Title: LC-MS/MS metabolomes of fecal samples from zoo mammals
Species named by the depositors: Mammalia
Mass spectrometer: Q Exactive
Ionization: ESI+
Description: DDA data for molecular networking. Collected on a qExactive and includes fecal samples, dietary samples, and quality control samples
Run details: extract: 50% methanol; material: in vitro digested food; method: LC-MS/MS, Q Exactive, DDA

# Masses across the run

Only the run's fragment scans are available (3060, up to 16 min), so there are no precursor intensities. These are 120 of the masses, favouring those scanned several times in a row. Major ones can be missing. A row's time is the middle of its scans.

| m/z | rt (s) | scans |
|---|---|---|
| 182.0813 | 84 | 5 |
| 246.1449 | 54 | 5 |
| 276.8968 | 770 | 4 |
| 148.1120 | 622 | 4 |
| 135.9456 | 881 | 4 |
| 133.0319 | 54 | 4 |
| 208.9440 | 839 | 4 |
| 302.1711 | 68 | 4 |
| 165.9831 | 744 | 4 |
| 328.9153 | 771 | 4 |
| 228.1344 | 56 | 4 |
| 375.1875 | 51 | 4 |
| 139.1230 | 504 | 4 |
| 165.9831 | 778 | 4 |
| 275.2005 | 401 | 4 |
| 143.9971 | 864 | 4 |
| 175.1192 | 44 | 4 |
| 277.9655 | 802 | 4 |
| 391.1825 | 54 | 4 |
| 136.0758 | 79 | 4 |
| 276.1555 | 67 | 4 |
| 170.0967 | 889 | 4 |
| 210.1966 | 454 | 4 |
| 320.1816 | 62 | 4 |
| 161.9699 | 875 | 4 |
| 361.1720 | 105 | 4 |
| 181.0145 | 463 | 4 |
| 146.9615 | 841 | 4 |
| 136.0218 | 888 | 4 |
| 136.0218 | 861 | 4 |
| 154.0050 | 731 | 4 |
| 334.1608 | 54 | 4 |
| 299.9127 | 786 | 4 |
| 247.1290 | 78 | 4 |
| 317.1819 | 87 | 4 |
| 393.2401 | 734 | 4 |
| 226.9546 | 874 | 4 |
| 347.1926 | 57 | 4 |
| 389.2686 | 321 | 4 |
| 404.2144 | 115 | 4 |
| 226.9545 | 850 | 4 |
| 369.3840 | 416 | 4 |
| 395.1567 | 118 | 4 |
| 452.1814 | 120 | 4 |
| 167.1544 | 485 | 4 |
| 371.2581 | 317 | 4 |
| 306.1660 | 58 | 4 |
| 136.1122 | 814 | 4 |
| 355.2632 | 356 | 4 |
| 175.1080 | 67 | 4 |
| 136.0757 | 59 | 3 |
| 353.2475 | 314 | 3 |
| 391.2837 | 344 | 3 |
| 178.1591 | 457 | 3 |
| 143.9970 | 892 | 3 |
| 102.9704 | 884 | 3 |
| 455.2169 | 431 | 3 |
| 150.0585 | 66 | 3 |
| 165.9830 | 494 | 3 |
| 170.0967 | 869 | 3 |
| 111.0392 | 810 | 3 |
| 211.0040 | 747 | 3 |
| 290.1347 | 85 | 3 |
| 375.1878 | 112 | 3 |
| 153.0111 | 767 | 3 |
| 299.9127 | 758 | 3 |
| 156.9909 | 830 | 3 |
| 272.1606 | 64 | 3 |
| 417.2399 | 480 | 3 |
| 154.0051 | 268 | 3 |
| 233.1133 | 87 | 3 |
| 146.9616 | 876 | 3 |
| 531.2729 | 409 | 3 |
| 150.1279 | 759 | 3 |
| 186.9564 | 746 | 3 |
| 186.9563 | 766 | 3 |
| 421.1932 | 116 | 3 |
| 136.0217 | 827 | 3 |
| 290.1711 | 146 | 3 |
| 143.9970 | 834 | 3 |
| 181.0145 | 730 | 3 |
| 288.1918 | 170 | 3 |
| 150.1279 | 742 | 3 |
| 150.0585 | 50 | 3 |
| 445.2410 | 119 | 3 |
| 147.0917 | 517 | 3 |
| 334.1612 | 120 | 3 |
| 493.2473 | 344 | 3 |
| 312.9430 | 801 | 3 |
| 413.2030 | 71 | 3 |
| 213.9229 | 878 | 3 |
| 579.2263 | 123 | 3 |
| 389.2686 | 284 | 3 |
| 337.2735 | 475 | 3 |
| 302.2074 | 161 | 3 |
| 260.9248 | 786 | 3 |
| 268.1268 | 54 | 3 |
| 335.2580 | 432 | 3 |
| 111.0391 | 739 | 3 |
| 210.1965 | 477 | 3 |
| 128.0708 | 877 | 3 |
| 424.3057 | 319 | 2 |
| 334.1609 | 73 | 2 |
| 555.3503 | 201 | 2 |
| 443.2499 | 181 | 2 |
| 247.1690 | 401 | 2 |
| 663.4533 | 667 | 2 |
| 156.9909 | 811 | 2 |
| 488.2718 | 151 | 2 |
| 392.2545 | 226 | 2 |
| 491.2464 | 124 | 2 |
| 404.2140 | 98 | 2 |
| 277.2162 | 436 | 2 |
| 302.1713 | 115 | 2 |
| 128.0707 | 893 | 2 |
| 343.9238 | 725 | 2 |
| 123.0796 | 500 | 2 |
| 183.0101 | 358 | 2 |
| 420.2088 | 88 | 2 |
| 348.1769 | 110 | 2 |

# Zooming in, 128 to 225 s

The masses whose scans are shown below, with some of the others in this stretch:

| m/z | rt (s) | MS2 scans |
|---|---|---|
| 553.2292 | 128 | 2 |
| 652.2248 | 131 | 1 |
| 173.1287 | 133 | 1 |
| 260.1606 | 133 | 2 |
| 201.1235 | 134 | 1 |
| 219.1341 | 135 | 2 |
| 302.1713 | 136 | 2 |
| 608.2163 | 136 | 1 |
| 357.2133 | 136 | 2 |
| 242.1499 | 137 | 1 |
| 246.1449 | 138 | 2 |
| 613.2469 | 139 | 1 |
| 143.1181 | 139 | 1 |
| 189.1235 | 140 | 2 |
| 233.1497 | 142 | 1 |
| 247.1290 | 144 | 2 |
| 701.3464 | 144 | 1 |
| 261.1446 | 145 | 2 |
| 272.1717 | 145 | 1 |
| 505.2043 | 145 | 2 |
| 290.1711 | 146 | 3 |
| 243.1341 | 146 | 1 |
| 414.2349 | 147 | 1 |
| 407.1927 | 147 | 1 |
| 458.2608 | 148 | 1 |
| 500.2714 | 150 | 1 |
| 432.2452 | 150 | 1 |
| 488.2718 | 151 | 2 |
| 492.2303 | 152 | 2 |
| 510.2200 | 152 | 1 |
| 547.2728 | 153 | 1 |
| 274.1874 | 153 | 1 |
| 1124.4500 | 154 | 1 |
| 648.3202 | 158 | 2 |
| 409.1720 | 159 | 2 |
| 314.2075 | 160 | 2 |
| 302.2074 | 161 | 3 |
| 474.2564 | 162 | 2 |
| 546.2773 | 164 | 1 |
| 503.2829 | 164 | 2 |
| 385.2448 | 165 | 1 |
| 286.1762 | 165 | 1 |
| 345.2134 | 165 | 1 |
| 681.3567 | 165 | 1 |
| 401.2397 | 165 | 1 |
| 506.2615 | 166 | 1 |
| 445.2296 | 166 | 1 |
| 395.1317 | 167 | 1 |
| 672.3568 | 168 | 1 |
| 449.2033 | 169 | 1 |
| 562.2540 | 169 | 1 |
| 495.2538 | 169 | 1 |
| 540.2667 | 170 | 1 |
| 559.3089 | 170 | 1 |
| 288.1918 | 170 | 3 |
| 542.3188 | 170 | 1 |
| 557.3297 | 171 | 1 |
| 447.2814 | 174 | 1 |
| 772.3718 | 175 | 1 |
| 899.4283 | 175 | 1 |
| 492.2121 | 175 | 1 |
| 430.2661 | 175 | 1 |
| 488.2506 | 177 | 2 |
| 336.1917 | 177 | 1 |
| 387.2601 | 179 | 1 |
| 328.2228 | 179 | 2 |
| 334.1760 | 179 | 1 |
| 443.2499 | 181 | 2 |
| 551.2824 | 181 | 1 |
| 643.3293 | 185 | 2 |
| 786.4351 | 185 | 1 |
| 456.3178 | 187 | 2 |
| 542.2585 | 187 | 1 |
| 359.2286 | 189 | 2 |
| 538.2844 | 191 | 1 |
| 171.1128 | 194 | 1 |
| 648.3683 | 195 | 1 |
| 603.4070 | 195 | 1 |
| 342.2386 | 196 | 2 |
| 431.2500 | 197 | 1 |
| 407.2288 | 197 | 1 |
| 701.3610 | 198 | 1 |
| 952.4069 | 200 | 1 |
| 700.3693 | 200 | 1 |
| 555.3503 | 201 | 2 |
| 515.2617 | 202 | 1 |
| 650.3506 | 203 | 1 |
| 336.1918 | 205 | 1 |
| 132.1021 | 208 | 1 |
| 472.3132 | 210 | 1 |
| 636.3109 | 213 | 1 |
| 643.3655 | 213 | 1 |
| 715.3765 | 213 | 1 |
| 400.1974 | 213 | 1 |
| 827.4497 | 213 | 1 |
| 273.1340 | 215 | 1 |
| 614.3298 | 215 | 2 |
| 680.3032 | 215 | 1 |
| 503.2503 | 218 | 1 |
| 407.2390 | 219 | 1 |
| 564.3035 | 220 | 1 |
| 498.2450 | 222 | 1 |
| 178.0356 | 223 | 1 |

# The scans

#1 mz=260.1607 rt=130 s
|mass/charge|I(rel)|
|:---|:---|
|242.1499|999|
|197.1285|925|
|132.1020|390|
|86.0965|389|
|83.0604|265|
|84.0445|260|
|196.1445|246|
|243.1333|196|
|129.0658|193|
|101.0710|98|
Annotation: The ion is C11H22N3O4+. Possibly formed in the source.
Assigned peaks: m/z 83.0604 C4H7N2+; m/z 84.0445 C4H6NO+; m/z 86.0965 C5H12N+; m/z 101.0710 C4H9N2O+; m/z 129.0658 C5H9N2O2+; m/z 132.1020 C6H14NO2+; m/z 196.1445 C10H18N3O+ (CH2O2 + H2O lost); m/z 197.1285 C10H17N2O2+ (CH5NO2 lost); m/z 242.1499 C11H20N3O3+ (H2O lost); m/z 243.1333 C11H19N2O4+ (NH3 lost)

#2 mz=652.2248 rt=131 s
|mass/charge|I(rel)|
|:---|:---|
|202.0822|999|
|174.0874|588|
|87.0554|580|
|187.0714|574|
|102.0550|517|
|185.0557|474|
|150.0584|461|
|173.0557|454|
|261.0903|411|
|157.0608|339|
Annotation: Low-mass fragments fit 174.0874 C6H12N3O3+, 173.0557 C6H9N2O4+, 157.0608 C6H9N2O3+, 102.0550 C4H8NO2+, 87.0554 C3H7N2O+. Formula candidates: C31H34N5O11+, score 0.09.

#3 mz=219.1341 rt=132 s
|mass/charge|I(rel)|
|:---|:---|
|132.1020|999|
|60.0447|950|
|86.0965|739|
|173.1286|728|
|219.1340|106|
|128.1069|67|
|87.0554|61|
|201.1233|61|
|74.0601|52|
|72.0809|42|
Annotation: Serylleucine, C9H18N2O4, [M+H]+, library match (level 2). SMILES CC(C)CC(NC(=O)C(N)CO)C(=O)O The isomer Ser-Ile (CCC(C)C(NC(=O)C(N)CO)C(=O)O) fits about as well.
Assigned peaks: m/z 60.0447 C2H6NO+; m/z 72.0809 C4H10N+; m/z 74.0601 C3H8NO+; m/z 86.0965 C5H12N+; m/z 87.0554 C3H7N2O+; m/z 128.1069 C7H14NO+ (C2H5NO3 lost); m/z 132.1020 C6H14NO2+ (C3H5NO2 lost); m/z 173.1286 C8H17N2O2+ (CH2O2 lost); m/z 201.1233 C9H17N2O3+ (H2O lost); m/z 219.1340 C9H19N2O4+ precursor

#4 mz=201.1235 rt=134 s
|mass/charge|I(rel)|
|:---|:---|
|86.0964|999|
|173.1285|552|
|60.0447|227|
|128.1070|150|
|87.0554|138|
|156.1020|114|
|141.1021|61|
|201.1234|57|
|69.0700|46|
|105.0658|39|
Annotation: Appears at about the same time as scan 3, and together they fit one molecule, C9H18N2O4, as [M+H]+ there and [M+H-H2O]+ here. That would make the ion C9H17N2O3+.
Assigned peaks: m/z 60.0447 C2H6NO+; m/z 69.0700 C5H9+; m/z 86.0964 C5H12N+; m/z 87.0554 C3H7N2O+; m/z 128.1070 C7H14NO+ (C2H3NO2 lost); m/z 141.1021 C7H13N2O+ (C2H4O2 lost); m/z 156.1020 C8H14NO2+ (CH3NO lost); m/z 173.1285 C8H17N2O2+ (CO lost); m/z 201.1234 C9H17N2O3+ precursor
Possible structures for C9H16N2O3 [M+H]+ (probability): Cyclo-(Ile-Ser), CCC(C)C1NC(=O)C(CO)NC1=O: 0.25; CC(C)CC1N=C(O)C(CO)N=C1O: 0.19; not listed: 0.56

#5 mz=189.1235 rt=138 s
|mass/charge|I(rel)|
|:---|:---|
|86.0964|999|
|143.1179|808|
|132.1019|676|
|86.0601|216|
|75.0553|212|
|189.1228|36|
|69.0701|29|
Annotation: Likely formula C8H16N2O3 ([M+H]+, ion C8H17N2O3+). Class: Carboxylic acids and derivatives.
Assigned peaks: m/z 75.0553 C2H7N2O+; m/z 86.0601 C4H8NO+; m/z 86.0964 C5H12N+; m/z 132.1019 C6H14NO2+ (C2H3NO lost); m/z 143.1179 C7H15N2O+ (CH2O2 lost); m/z 189.1228 C8H17N2O3+ precursor
Possible structures for C8H16N2O3 [M+H]+ (probability): Gly-Ile, CCC(C)C(NC(=O)CN)C(=O)O: 0.15; Gly-Leu, CC(C)CC(NC(=O)CN)C(=O)O: 0.12; not listed: 0.73

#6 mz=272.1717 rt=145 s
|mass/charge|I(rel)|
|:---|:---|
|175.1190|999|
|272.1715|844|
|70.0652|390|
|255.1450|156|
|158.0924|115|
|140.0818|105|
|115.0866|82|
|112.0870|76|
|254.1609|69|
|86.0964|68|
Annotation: Formula C11H21N5O3, ion [M+H]+. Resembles Prolylarginine (N=C(N)NCCCC(NC(=O)C1CCCN1)C(=O)O) but not peak for peak; possibly an isomer.
Assigned peaks: m/z 70.0652 C4H8N+; m/z 112.0870 C5H10N3+; m/z 115.0866 C5H11N2O+; m/z 140.0818 C6H10N3O+; m/z 158.0924 C6H12N3O2+; m/z 175.1190 C6H15N4O2+ (C5H7NO lost); m/z 254.1609 C11H20N5O2+ (H2O lost); m/z 255.1450 C11H19N4O3+ (NH3 lost); m/z 272.1715 C11H22N5O3+ precursor

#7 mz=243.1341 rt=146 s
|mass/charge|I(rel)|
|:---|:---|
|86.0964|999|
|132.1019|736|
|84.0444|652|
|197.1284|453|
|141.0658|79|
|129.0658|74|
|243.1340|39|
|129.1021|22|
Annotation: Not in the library, but it fragments like Pyroglutamylvaline (CC(C)C(NC(=O)C1CCC(=O)N1)C(=O)O) offset by +14.0157 = +CH2. So [M+H]+ of C11H18N2O4. Probably one more CH2 (methylated form or homolog); the site is not known. Treat the relationship as a lead only.
Assigned peaks: m/z 84.0444 C4H6NO+; m/z 86.0964 C5H12N+; m/z 129.0658 C5H9N2O2+; m/z 132.1019 C6H14NO2+; m/z 197.1284 C10H17N2O2+ (CH2O2 lost); m/z 243.1340 C11H19N2O4+ precursor

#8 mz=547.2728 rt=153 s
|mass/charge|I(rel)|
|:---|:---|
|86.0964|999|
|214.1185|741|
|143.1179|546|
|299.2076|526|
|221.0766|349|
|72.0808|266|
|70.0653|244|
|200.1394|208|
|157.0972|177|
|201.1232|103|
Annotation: Low-mass fragments fit 157.0972 C7H13N2O2+, 143.1179 C7H15N2O+, 86.0964 C5H12N+, 72.0808 C4H10N+, 70.0653 C4H8N+. Commonly read as 86.0964 (leucine or isoleucine immonium), 70.0653 (proline immonium), though other structures fit. Formula candidates: C22H39N6O10+, score 0.17.

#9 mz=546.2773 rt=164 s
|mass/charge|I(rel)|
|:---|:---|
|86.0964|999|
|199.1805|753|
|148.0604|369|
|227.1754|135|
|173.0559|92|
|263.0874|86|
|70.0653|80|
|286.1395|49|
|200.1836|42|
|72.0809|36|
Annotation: Likely formula C23H39N5O10 ([M+H]+, ion C23H40N5O10+).
Assigned peaks: m/z 70.0653 C4H8N+; m/z 86.0964 C5H12N+; m/z 148.0604 C5H10NO4+; m/z 173.0559 C6H9N2O4+; m/z 199.1805 C11H23N2O+; m/z 227.1754 C12H23N2O2+; m/z 263.0874 C9H15N2O7+; m/z 286.1395 C12H20N3O5+

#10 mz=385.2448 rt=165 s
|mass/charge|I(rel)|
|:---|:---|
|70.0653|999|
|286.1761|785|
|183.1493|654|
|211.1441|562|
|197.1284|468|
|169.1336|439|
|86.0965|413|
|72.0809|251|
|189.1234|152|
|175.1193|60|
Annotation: Likely formula C18H32N4O5 ([M+H]+, ion C18H33N4O5+).
Assigned peaks: m/z 70.0653 C4H8N+; m/z 72.0809 C4H10N+; m/z 86.0965 C5H12N+; m/z 169.1336 C9H17N2O+; m/z 175.1193 C6H15N4O2+; m/z 183.1493 C10H19N2O+; m/z 189.1234 C8H17N2O3+; m/z 197.1284 C10H17N2O2+; m/z 211.1441 C11H19N2O2+; m/z 286.1761 C13H24N3O4+ (C5H9NO lost)
Possible structures for C18H32N4O5 [M+H]+ (probability): CC(C)CC(NC(=O)C1CCCN1C(=O)C(N)C(C)C)C(=O)NCC(=O)O (in silico): 0.14; CCC(C)C(NC(=O)C1CCCN1C(=O)C(N)C(C)C)C(=O)NCC(=O)O (in silico): 0.05; not listed: 0.81

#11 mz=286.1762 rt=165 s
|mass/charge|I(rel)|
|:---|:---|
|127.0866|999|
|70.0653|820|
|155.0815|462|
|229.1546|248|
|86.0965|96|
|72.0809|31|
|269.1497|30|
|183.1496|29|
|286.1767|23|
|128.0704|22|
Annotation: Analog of diprotin A (CCC(C)C(N)C(=O)N1CCCC1C(=O)NC(C(=O)O)C(C)CC); mass difference -56.0626, -C4H8. Likely C13H23N3O4, observed as [M+H]+. Treat the relationship as a lead only.
Assigned peaks: m/z 70.0653 C4H8N+; m/z 72.0809 C4H10N+; m/z 86.0965 C5H12N+; m/z 127.0866 C6H11N2O+; m/z 155.0815 C7H11N2O2+; m/z 183.1496 C10H19N2O+; m/z 229.1546 C11H21N2O3+ (C2H3NO lost); m/z 286.1767 C13H24N3O4+ precursor

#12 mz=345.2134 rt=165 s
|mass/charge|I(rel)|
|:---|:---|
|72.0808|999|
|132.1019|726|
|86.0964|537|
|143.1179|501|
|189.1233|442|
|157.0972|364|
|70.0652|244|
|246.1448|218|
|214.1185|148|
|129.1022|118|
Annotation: Likely formula C15H28N4O5 ([M+H]+, ion C15H29N4O5+).
Assigned peaks: m/z 70.0652 C4H8N+; m/z 72.0808 C4H10N+; m/z 86.0964 C5H12N+; m/z 129.1022 C6H13N2O+; m/z 132.1019 C6H14NO2+; m/z 143.1179 C7H15N2O+; m/z 157.0972 C7H13N2O2+; m/z 189.1233 C8H17N2O3+; m/z 214.1185 C9H16N3O3+; m/z 246.1448 C10H20N3O4+ (C5H9NO lost)

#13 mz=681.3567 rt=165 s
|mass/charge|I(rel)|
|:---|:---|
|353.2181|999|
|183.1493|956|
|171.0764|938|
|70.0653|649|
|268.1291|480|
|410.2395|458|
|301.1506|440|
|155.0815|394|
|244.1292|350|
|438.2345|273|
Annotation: Likely formula C30H48N8O10 ([M+H]+, ion C30H49N8O10+). Class: Polypeptides.
Assigned peaks: m/z 70.0653 C4H8N+; m/z 155.0815 C7H11N2O2+; m/z 171.0764 C7H11N2O3+; m/z 183.1493 C10H19N2O+; m/z 244.1292 C10H18N3O4+; m/z 268.1291 C12H18N3O4+; m/z 301.1506 C12H21N4O5+

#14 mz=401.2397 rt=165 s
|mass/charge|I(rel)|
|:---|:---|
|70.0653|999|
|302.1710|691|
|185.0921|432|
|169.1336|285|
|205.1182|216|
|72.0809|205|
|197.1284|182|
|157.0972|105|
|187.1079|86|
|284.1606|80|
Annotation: Likely formula C18H32N4O6 ([M+H]+, ion C18H33N4O6+).
Assigned peaks: m/z 70.0653 C4H8N+; m/z 72.0809 C4H10N+; m/z 157.0972 C7H13N2O2+; m/z 169.1336 C9H17N2O+; m/z 185.0921 C8H13N2O3+; m/z 187.1079 C8H15N2O3+; m/z 197.1284 C10H17N2O2+; m/z 205.1182 C8H17N2O4+; m/z 284.1606 C13H22N3O4+; m/z 302.1710 C13H24N3O5+ (C5H9NO lost)
Possible structures for C18H32N4O6 [M+H]+ (probability): CC(C)C(N)C(=O)N1CCCC1C(=O)NC(CO)C(=O)NC(C(=O)O)C(C)C (in silico): 0.22; not listed: 0.78

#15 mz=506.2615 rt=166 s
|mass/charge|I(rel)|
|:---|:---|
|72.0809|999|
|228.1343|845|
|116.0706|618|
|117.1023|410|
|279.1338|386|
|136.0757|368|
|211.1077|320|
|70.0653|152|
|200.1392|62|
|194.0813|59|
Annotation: Likely formula C24H35N5O7 ([M+H]+, ion C24H36N5O7+).
Assigned peaks: m/z 70.0653 C4H8N+; m/z 72.0809 C4H10N+; m/z 116.0706 C5H10NO2+; m/z 117.1023 C5H13N2O+; m/z 136.0757 C8H10NO+; m/z 194.0813 C10H12NO3+; m/z 200.1392 C9H18N3O2+; m/z 211.1077 C10H15N2O3+; m/z 228.1343 C10H18N3O3+; m/z 279.1338 C14H19N2O4+
Possible structures for C24H35N5O7 [M+H]+ (probability): CC(C)C(N)C(=O)NC(CCC(N)=O)C(=O)NC(Cc1ccc(O)cc1)C(=O)N1CCCC1C(=O)O (in silico): 0.22; not listed: 0.78

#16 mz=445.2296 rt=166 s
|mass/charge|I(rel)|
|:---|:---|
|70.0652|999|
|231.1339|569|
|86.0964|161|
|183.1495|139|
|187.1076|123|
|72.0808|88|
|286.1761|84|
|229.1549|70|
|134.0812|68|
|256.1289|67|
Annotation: Best ion formula, uncertain: C19H33N4O8+.
Assigned peaks: m/z 70.0652 C4H8N+; m/z 72.0808 C4H10N+; m/z 86.0964 C5H12N+; m/z 134.0812 C5H12NO3+; m/z 183.1495 C10H19N2O+; m/z 187.1076 C8H15N2O3+; m/z 229.1549 C11H21N2O3+; m/z 231.1339 C10H19N2O4+; m/z 256.1289 C11H18N3O4+; m/z 286.1761 C13H24N3O4+

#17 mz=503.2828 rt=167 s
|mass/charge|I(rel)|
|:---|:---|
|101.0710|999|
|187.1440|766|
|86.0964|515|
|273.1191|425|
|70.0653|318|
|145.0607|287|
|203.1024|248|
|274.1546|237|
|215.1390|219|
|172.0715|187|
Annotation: Likely formula C21H38N6O8 ([M+H]+, ion C21H39N6O8+).
Assigned peaks: m/z 70.0653 C4H8N+; m/z 86.0964 C5H12N+; m/z 101.0710 C4H9N2O+; m/z 145.0607 C5H9N2O3+; m/z 172.0715 C6H10N3O3+; m/z 187.1440 C9H19N2O2+; m/z 203.1024 C8H15N2O4+; m/z 215.1390 C10H19N2O3+; m/z 273.1191 C10H17N4O5+; m/z 274.1546 C15H20N3O2+

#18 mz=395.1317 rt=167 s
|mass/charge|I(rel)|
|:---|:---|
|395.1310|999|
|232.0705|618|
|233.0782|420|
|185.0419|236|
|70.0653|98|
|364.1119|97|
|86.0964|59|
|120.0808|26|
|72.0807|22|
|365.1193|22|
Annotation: Neutral formula C17H24O9 ([M+Na]+); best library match Syringin, SMILES COc1cc(C=CCO)cc(OC)c1OC1OC(CO)C(O)C(O)C1O. Isomers are not excluded.
Assigned peaks: m/z 185.0419 C6H10NaO5+; m/z 232.0705 C11H13NaO4+•; m/z 233.0782 C11H14NaO4+; m/z 364.1119 C16H21NaO8+•; m/z 395.1310 C17H24NaO9+ precursor

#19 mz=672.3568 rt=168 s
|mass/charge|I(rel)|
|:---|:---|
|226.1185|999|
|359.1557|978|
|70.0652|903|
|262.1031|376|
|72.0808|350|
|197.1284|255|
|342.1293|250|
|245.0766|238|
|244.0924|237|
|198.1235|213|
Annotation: Likely formula C29H49N7O11 ([M+H]+, ion C29H50N7O11+). Class: Carboxylic acids and derivatives.
Assigned peaks: m/z 70.0652 C4H8N+; m/z 72.0808 C4H10N+; m/z 197.1284 C10H17N2O2+; m/z 198.1235 C9H16N3O2+; m/z 226.1185 C10H16N3O3+; m/z 244.0924 C9H14N3O5+; m/z 245.0766 C9H13N2O6+; m/z 262.1031 C9H16N3O6+; m/z 342.1293 C14H20N3O7+

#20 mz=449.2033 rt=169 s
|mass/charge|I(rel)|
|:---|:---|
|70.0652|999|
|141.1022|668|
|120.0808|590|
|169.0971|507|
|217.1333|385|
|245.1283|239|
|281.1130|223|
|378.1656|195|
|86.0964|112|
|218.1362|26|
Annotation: Likely formula C21H28N4O7 ([M+H]+, ion C21H29N4O7+).
Assigned peaks: m/z 70.0652 C4H8N+; m/z 86.0964 C5H12N+; m/z 120.0808 C8H10N+; m/z 141.1022 C7H13N2O+; m/z 169.0971 C8H13N2O2+; m/z 217.1333 C13H17N2O+; m/z 245.1283 C14H17N2O2+; m/z 281.1130 C13H17N2O5+; m/z 378.1656 C18H24N3O6+ (C3H5NO lost)
Possible structures for C21H28N4O7 [M+H]+ (probability): CC(N)C(=O)N1CCCC1C(=O)NC(Cc1ccccc1)C(=O)NC(CC(=O)O)C(=O)O (in silico): 0.22; not listed: 0.78

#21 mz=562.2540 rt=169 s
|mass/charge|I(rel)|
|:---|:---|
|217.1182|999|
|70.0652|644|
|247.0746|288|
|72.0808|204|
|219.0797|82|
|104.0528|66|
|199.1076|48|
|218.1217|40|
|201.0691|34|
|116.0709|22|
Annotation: The ion is C23H40N5O9S+. Class: Carboxylic acids and derivatives.
Assigned peaks: m/z 70.0652 C4H8N+; m/z 72.0808 C4H10N+; m/z 104.0528 C4H10NS+; m/z 199.1076 C9H15N2O3+; m/z 217.1182 C9H17N2O4+

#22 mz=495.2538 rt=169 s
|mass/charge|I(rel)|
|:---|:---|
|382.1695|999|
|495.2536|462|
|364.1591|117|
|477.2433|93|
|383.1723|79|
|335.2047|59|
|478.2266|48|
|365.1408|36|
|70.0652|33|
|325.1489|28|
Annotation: Likely formula C20H36N6O7 ([M+Na]+, ion C20H36N6NaO7+).
Assigned peaks: m/z 364.1591 C14H23N5NaO5+; m/z 382.1695 C14H25N5NaO6+; m/z 477.2433 C20H34N6NaO6+ (H2O lost); m/z 478.2266 C20H33N5NaO7+ (NH3 lost); m/z 495.2536 C20H36N6NaO7+ precursor

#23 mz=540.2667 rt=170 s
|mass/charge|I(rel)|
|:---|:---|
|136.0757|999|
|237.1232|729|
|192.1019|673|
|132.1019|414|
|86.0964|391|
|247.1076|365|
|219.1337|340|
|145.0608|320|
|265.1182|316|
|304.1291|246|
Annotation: Likely formula C24H37N5O9 ([M+H]+, ion C24H38N5O9+).
Assigned peaks: m/z 86.0964 C5H12N+; m/z 132.1019 C6H14NO2+; m/z 136.0757 C8H10NO+; m/z 145.0608 C5H9N2O3+; m/z 192.1019 C11H14NO2+; m/z 219.1337 C9H19N2O4+; m/z 237.1232 C12H17N2O3+; m/z 247.1076 C13H15N2O3+; m/z 265.1182 C13H17N2O4+; m/z 304.1291 C15H18N3O4+
Possible structures for C24H37N5O9 [M+H]+ (probability): CC(C)CC(NC(=O)C(CO)NC(=O)CNC(=O)C(NC(=O)C(N)Cc1ccc(O)cc1)C(C)O)C(=O)O (in silico): 0.17; not listed: 0.83

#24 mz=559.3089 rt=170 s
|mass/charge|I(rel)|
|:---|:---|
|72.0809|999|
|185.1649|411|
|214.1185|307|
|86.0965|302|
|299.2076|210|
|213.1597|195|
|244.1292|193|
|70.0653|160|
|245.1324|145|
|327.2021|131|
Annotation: Likely formula C24H42N6O9 ([M+H]+, ion C24H43N6O9+).
Assigned peaks: m/z 70.0653 C4H8N+; m/z 72.0809 C4H10N+; m/z 86.0965 C5H12N+; m/z 185.1649 C10H21N2O+; m/z 213.1597 C11H21N2O2+; m/z 214.1185 C9H16N3O3+; m/z 244.1292 C10H18N3O4+; m/z 245.1324 C19H17+; m/z 299.2076 C14H27N4O3+

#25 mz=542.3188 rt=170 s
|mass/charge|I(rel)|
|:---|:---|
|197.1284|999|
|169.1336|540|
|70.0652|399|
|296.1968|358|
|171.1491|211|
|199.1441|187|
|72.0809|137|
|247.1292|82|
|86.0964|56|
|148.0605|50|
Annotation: Likely formula C25H43N5O8 ([M+H]+, ion C25H44N5O8+). Class: Polypeptides.
Assigned peaks: m/z 70.0652 C4H8N+; m/z 72.0809 C4H10N+; m/z 86.0964 C5H12N+; m/z 148.0605 C5H10NO4+; m/z 169.1336 C9H17N2O+; m/z 171.1491 C9H19N2O+; m/z 197.1284 C10H17N2O2+; m/z 199.1441 C10H19N2O2+; m/z 247.1292 C10H19N2O5+; m/z 296.1968 C15H26N3O3+
Possible structures for C25H43N5O8 [M+H]+ (probability): CC(C)C(NC(=O)C1CCCN1)C(=O)NC(C(=O)NC(C(=O)NC(CCC(=O)O)C(=O)O)C(C)C)C(C)C (in silico): 0.14; not listed: 0.86

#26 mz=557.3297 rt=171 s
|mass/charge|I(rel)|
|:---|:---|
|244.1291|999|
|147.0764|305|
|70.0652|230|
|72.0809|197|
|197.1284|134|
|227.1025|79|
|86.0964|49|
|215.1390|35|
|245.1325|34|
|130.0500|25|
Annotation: The ion is C25H45N6O8+. Class: Polypeptides.
Assigned peaks: m/z 70.0652 C4H8N+; m/z 72.0809 C4H10N+; m/z 86.0964 C5H12N+; m/z 147.0764 C5H11N2O3+; m/z 197.1284 C10H17N2O2+; m/z 227.1025 C10H15N2O4+; m/z 244.1291 C10H18N3O4+

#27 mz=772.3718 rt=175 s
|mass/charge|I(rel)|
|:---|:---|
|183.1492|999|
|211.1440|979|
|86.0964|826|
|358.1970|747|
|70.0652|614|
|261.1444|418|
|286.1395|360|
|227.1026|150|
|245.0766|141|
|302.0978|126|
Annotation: Likely formula C33H53N7O14 ([M+H]+, ion C33H54N7O14+).
Assigned peaks: m/z 70.0652 C4H8N+; m/z 86.0964 C5H12N+; m/z 183.1492 C10H19N2O+; m/z 211.1440 C11H19N2O2+; m/z 227.1026 C10H15N2O4+; m/z 245.0766 C9H13N2O6+; m/z 261.1444 C11H21N2O5+; m/z 286.1395 C12H20N3O5+; m/z 302.0978 C11H16N3O7+; m/z 358.1970 C16H28N3O6+

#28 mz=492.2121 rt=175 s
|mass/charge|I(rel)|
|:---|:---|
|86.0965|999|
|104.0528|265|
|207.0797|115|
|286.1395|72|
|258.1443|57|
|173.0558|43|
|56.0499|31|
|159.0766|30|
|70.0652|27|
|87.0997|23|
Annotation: Likely formula C19H33N5O8S ([M+H]+, ion C19H34N5O8S+).
Assigned peaks: m/z 86.0965 C5H12N+; m/z 104.0528 C4H10NS+; m/z 173.0558 C6H9N2O4+; m/z 258.1443 C11H20N3O4+; m/z 286.1395 C12H20N3O5+
Possible structures for C19H33N5O8S [M+H]+ (probability): CCC(C)C(NC(=O)C(CC(=O)O)NC(=O)CN)C(=O)NC(CCSC)C(=O)NCC(=O)O (in silico): 0.13; not listed: 0.87

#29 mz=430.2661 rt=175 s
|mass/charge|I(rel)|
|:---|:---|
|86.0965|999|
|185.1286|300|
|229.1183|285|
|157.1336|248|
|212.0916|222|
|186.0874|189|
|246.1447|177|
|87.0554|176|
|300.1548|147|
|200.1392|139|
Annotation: Likely formula C19H35N5O6 ([M+H]+, ion C19H36N5O6+).
Assigned peaks: m/z 86.0965 C5H12N+; m/z 87.0554 C3H7N2O+; m/z 157.1336 C8H17N2O+; m/z 185.1286 C9H17N2O2+; m/z 186.0874 C7H12N3O3+; m/z 200.1392 C9H18N3O2+; m/z 212.0916 C10H14NO4+; m/z 229.1183 C10H17N2O4+; m/z 246.1447 C10H20N3O4+; m/z 300.1548 C13H22N3O5+

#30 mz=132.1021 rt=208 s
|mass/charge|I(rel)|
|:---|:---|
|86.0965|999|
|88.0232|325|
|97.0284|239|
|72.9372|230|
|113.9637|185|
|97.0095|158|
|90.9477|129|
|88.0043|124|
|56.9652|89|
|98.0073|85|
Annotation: Likely formula C6H13NO2 ([M+H]+, ion C6H14NO2+). Some main peaks are unassigned, so the spectrum may be mixed.

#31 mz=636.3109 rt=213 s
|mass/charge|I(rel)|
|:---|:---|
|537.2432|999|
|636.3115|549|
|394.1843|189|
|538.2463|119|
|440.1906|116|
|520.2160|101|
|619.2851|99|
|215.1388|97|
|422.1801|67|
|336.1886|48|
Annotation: Likely formula C30H43N7O7 ([M+Na]+, ion C30H43N7NaO7+). Class: Polypeptides.
Assigned peaks: m/z 215.1388 C10H19N2O3+; m/z 422.1801 C20H25N5NaO4+; m/z 440.1906 C20H27N5NaO5+; m/z 520.2160 C25H31N5NaO6+; m/z 537.2432 C25H34N6NaO6+ (C5H9NO lost); m/z 619.2851 C30H40N6NaO7+ (NH3 lost); m/z 636.3115 C30H43N7NaO7+ precursor
Possible structures for C30H43N7O7 [M+Na]+ (probability): CC(C)C(NC(=O)C1CCCN1C(=O)C(NC(=O)C(Cc1c[nH]c2ccccc12)NC(=O)C(N)CC(N)=O)C(C)C)C(=O)O (in silico): 0.17; not listed: 0.83

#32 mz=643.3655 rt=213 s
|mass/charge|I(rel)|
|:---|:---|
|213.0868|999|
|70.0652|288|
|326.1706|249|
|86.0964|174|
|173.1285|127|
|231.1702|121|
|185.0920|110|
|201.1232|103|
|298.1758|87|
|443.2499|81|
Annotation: Likely formula C29H50N6O10 ([M+H]+, ion C29H51N6O10+).
Assigned peaks: m/z 70.0652 C4H8N+; m/z 86.0964 C5H12N+; m/z 173.1285 C8H17N2O2+; m/z 185.0920 C8H13N2O3+; m/z 201.1232 C9H17N2O3+; m/z 213.0868 C9H13N2O4+; m/z 231.1702 C11H23N2O3+; m/z 298.1758 C14H24N3O4+; m/z 326.1706 C15H24N3O5+; m/z 443.2499 C20H35N4O7+

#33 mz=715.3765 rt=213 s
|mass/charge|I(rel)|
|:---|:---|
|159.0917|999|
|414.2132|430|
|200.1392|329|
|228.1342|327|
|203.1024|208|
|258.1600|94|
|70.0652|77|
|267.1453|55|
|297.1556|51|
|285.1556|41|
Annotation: Likely formula C34H50N8O9 ([M+H]+, ion C34H51N8O9+). Class: Polypeptides.
Assigned peaks: m/z 70.0652 C4H8N+; m/z 159.0917 C10H11N2+; m/z 200.1392 C9H18N3O2+; m/z 203.1024 C8H15N2O4+; m/z 228.1342 C10H18N3O3+; m/z 258.1600 C15H20N3O+; m/z 267.1453 C12H19N4O3+; m/z 285.1556 C12H21N4O4+; m/z 297.1556 C13H21N4O4+

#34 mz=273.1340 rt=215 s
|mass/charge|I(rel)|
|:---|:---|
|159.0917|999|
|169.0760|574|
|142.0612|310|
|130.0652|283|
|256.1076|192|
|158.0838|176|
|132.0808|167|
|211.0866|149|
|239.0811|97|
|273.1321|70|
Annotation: Best ion formula, uncertain: C14H17N4O2+. Possibly formed in the source.
Assigned peaks: m/z 130.0652 C9H8N+; m/z 132.0808 C9H10N+; m/z 142.0612 C5H8N3O2+; m/z 158.0838 C10H10N2+•; m/z 159.0917 C10H11N2+; m/z 169.0760 C11H9N2+; m/z 211.0866 C13H11N2O+ (CH6N2O lost); m/z 256.1076 C14H14N3O2+ (NH3 lost); m/z 273.1321 C14H17N4O2+ precursor

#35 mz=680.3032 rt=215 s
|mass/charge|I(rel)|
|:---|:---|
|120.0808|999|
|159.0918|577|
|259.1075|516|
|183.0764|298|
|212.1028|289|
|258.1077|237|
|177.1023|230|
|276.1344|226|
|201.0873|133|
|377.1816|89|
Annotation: Likely formula C33H41N7O9 ([M+H]+, ion C33H42N7O9+).
Assigned peaks: m/z 120.0808 C8H10N+; m/z 159.0918 C10H11N2+; m/z 177.1023 C10H13N2O+; m/z 183.0764 C8H11N2O3+; m/z 201.0873 C8H13N2O4+; m/z 212.1028 C9H14N3O3+; m/z 258.1077 C10H16N3O5+; m/z 259.1075 C14H15N2O3+; m/z 276.1344 C14H18N3O3+
Possible structures for C33H41N7O9 [M+H]+ (probability): CC(NC(=O)C(Cc1c[nH]c2ccccc12)NC(=O)C(Cc1ccccc1)NC(=O)CNC(=O)C(C)NC(=O)C(N)CCC(=O)O)C(=O)O (in silico): 0.17; not listed: 0.83

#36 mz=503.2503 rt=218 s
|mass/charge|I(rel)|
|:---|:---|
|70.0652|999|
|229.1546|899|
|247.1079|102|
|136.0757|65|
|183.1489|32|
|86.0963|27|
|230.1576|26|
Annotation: The ion is C25H35N4O7+.
Assigned peaks: m/z 70.0652 C4H8N+; m/z 136.0757 C8H10NO+; m/z 229.1546 C11H21N2O3+; m/z 247.1079 C13H15N2O3+

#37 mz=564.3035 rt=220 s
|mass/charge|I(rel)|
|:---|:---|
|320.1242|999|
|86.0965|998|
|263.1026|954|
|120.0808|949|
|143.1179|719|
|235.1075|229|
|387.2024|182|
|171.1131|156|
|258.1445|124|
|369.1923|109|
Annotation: Likely formula C27H41N5O8 ([M+H]+, ion C27H42N5O8+). Class: Polypeptides.
Assigned peaks: m/z 86.0965 C5H12N+; m/z 120.0808 C8H10N+; m/z 143.1179 C7H15N2O+; m/z 171.1131 C8H15N2O2+; m/z 235.1075 C12H15N2O3+; m/z 258.1445 C11H20N3O4+; m/z 263.1026 C13H15N2O4+; m/z 320.1242 C15H18N3O5+; m/z 369.1923 C20H25N4O3+

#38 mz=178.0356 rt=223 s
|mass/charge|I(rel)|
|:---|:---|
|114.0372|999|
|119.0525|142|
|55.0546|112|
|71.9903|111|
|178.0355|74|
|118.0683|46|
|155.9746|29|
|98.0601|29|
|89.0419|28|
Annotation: Neutral formula C6H11NOS2 ([M+H]+); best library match sulforaphane, SMILES CS(=O)CCCCN=C=S. Isomers are not excluded.
Assigned peaks: m/z 55.0546 C4H7+; m/z 71.9903 C2H2NS+; m/z 114.0372 C5H8NS+ (piece *CCCCN=C=S); m/z 118.0683 C5H12NS+ (COS lost); m/z 119.0525 C5H11OS+ (piece *CCCCS(C)=O); m/z 178.0355 C6H12NOS2+ precursor

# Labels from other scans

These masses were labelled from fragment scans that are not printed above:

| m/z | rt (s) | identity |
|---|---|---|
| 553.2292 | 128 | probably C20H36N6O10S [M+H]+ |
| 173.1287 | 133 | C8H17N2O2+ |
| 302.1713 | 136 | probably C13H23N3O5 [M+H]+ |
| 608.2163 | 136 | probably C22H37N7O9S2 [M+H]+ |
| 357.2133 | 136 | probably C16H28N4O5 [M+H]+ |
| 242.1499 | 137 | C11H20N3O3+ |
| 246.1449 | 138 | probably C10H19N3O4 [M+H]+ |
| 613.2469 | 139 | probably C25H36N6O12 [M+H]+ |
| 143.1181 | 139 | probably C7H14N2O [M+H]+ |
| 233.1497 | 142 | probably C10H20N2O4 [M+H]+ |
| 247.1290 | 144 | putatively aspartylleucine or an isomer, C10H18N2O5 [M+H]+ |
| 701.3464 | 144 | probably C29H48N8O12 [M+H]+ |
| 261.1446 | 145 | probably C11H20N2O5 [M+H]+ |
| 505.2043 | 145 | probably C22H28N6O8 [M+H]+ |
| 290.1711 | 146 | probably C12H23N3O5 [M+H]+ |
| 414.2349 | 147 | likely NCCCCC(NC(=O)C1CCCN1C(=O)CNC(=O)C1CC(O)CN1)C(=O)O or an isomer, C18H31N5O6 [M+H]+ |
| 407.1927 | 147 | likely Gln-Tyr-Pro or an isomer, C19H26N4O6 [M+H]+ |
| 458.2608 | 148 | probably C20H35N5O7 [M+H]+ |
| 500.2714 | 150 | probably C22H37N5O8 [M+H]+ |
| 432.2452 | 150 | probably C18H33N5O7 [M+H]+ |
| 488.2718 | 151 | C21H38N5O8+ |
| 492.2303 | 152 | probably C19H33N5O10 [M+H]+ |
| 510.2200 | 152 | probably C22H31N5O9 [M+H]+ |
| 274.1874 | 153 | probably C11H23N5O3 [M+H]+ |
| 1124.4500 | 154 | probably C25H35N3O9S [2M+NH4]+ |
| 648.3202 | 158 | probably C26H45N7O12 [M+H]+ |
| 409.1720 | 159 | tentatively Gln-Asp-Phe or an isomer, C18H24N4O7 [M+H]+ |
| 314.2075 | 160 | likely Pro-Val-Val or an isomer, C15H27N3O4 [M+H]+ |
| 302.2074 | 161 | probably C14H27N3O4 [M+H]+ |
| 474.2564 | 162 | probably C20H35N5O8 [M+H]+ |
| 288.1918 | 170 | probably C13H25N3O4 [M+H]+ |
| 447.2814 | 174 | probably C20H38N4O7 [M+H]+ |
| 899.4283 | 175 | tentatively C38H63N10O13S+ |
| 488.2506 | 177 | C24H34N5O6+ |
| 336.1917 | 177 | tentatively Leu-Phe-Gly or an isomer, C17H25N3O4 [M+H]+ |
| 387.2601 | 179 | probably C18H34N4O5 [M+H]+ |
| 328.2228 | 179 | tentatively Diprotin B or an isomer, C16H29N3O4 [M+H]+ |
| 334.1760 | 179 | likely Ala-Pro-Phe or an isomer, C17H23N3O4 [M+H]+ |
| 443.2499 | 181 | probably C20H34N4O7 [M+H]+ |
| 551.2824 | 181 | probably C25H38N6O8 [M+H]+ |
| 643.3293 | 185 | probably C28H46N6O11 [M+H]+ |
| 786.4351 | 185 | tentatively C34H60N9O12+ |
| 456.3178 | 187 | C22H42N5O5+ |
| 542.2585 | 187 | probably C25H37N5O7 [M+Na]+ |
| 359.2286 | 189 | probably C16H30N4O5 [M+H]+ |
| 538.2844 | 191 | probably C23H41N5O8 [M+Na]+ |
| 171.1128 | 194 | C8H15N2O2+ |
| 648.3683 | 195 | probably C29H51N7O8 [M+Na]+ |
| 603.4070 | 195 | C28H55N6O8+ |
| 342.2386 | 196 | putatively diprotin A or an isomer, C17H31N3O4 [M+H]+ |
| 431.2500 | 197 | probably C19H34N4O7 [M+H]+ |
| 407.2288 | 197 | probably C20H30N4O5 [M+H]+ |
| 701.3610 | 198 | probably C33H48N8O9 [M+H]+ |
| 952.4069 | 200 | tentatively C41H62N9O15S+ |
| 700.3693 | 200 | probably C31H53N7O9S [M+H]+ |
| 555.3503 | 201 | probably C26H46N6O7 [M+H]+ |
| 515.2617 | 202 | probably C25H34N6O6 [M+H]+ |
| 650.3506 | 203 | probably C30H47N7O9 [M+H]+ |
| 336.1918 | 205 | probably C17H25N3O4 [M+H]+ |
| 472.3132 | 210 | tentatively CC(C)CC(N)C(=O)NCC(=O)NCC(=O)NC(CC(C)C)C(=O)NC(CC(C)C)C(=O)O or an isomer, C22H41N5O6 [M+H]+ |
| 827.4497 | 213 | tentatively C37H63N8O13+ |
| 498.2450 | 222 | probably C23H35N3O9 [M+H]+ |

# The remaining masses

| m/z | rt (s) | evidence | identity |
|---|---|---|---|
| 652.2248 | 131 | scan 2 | no label |
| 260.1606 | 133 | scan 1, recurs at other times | C11H22N3O4+ (perhaps background, or a peak's tail) |
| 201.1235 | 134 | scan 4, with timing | probably [M+H-H2O]+ of the molecule that gives 219.1341 (putatively Serylleucine or an isomer) |
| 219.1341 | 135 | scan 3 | putatively Serylleucine or an isomer, C9H18N2O4 [M+H]+ |
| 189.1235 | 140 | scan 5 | probably C8H16N2O3 [M+H]+ |
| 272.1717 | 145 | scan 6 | tentatively Prolylarginine or an isomer, C11H21N5O3 [M+H]+ |
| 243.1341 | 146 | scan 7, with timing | probably [M+H-H2O]+ of the molecule that gives 261.1446 (C11H20N2O5) |
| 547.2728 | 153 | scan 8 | no label |
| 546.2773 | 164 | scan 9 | probably C23H39N5O10 [M+H]+ |
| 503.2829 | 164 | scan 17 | probably C21H38N6O8 [M+H]+ |
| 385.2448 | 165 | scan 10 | probably C18H32N4O5 [M+H]+ |
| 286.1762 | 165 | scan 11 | probably C13H23N3O4 [M+H]+ |
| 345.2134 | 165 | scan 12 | probably C15H28N4O5 [M+H]+ |
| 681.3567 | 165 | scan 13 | probably C30H48N8O10 [M+H]+ |
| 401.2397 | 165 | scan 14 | probably C18H32N4O6 [M+H]+ |
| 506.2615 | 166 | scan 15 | probably C24H35N5O7 [M+H]+ |
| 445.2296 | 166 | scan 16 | tentatively C19H33N4O8+ |
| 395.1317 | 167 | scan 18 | putatively Syringin or an isomer, C17H24O9 [M+Na]+ |
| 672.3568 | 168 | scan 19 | probably C29H49N7O11 [M+H]+ |
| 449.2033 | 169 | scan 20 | probably C21H28N4O7 [M+H]+ |
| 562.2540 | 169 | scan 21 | C23H40N5O9S+ |
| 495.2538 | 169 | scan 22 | probably C20H36N6O7 [M+Na]+ |
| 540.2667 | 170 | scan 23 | probably C24H37N5O9 [M+H]+ |
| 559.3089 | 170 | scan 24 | probably C24H42N6O9 [M+H]+ |
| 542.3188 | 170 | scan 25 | probably C25H43N5O8 [M+H]+ |
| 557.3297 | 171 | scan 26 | C25H45N6O8+ |
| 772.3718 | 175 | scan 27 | probably C33H53N7O14 [M+H]+ |
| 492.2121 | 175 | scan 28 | probably C19H33N5O8S [M+H]+ |
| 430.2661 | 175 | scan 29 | probably C19H35N5O6 [M+H]+ |
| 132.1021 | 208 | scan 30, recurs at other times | probably C6H13NO2 [M+H]+ (the spectrum may be mixed) (perhaps background, or a peak's tail) |
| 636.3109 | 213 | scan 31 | probably C30H43N7O7 [M+Na]+ |
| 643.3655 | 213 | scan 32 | probably C29H50N6O10 [M+H]+ |
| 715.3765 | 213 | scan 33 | probably C34H50N8O9 [M+H]+ |
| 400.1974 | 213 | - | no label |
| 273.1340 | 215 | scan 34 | tentatively C14H17N4O2+ |
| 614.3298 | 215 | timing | probably [M+H]+ of the molecule that gives 636.3109 (C30H43N7O7) |
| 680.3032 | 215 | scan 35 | probably C33H41N7O9 [M+H]+ |
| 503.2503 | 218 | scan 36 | C25H35N4O7+ |
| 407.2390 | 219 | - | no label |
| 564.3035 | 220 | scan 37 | probably C27H41N5O8 [M+H]+ |
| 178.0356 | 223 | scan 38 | putatively sulforaphane, C6H11NOS2 [M+H]+ |

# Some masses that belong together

- At 135 s, 2 masses probably come from one molecule, putatively Serylleucine or an isomer (C9H18N2O4): 219.1341 [M+H]+ and 201.1235 [M+H-H2O]+.
- At 145 s, 2 masses probably come from one molecule, C11H20N2O5: 261.1446 [M+H]+ and 243.1341 [M+H-H2O]+.
- At 213 s, 2 masses probably come from one molecule, C30H43N7O7: 636.3109 [M+Na]+ and 614.3298 [M+H]+.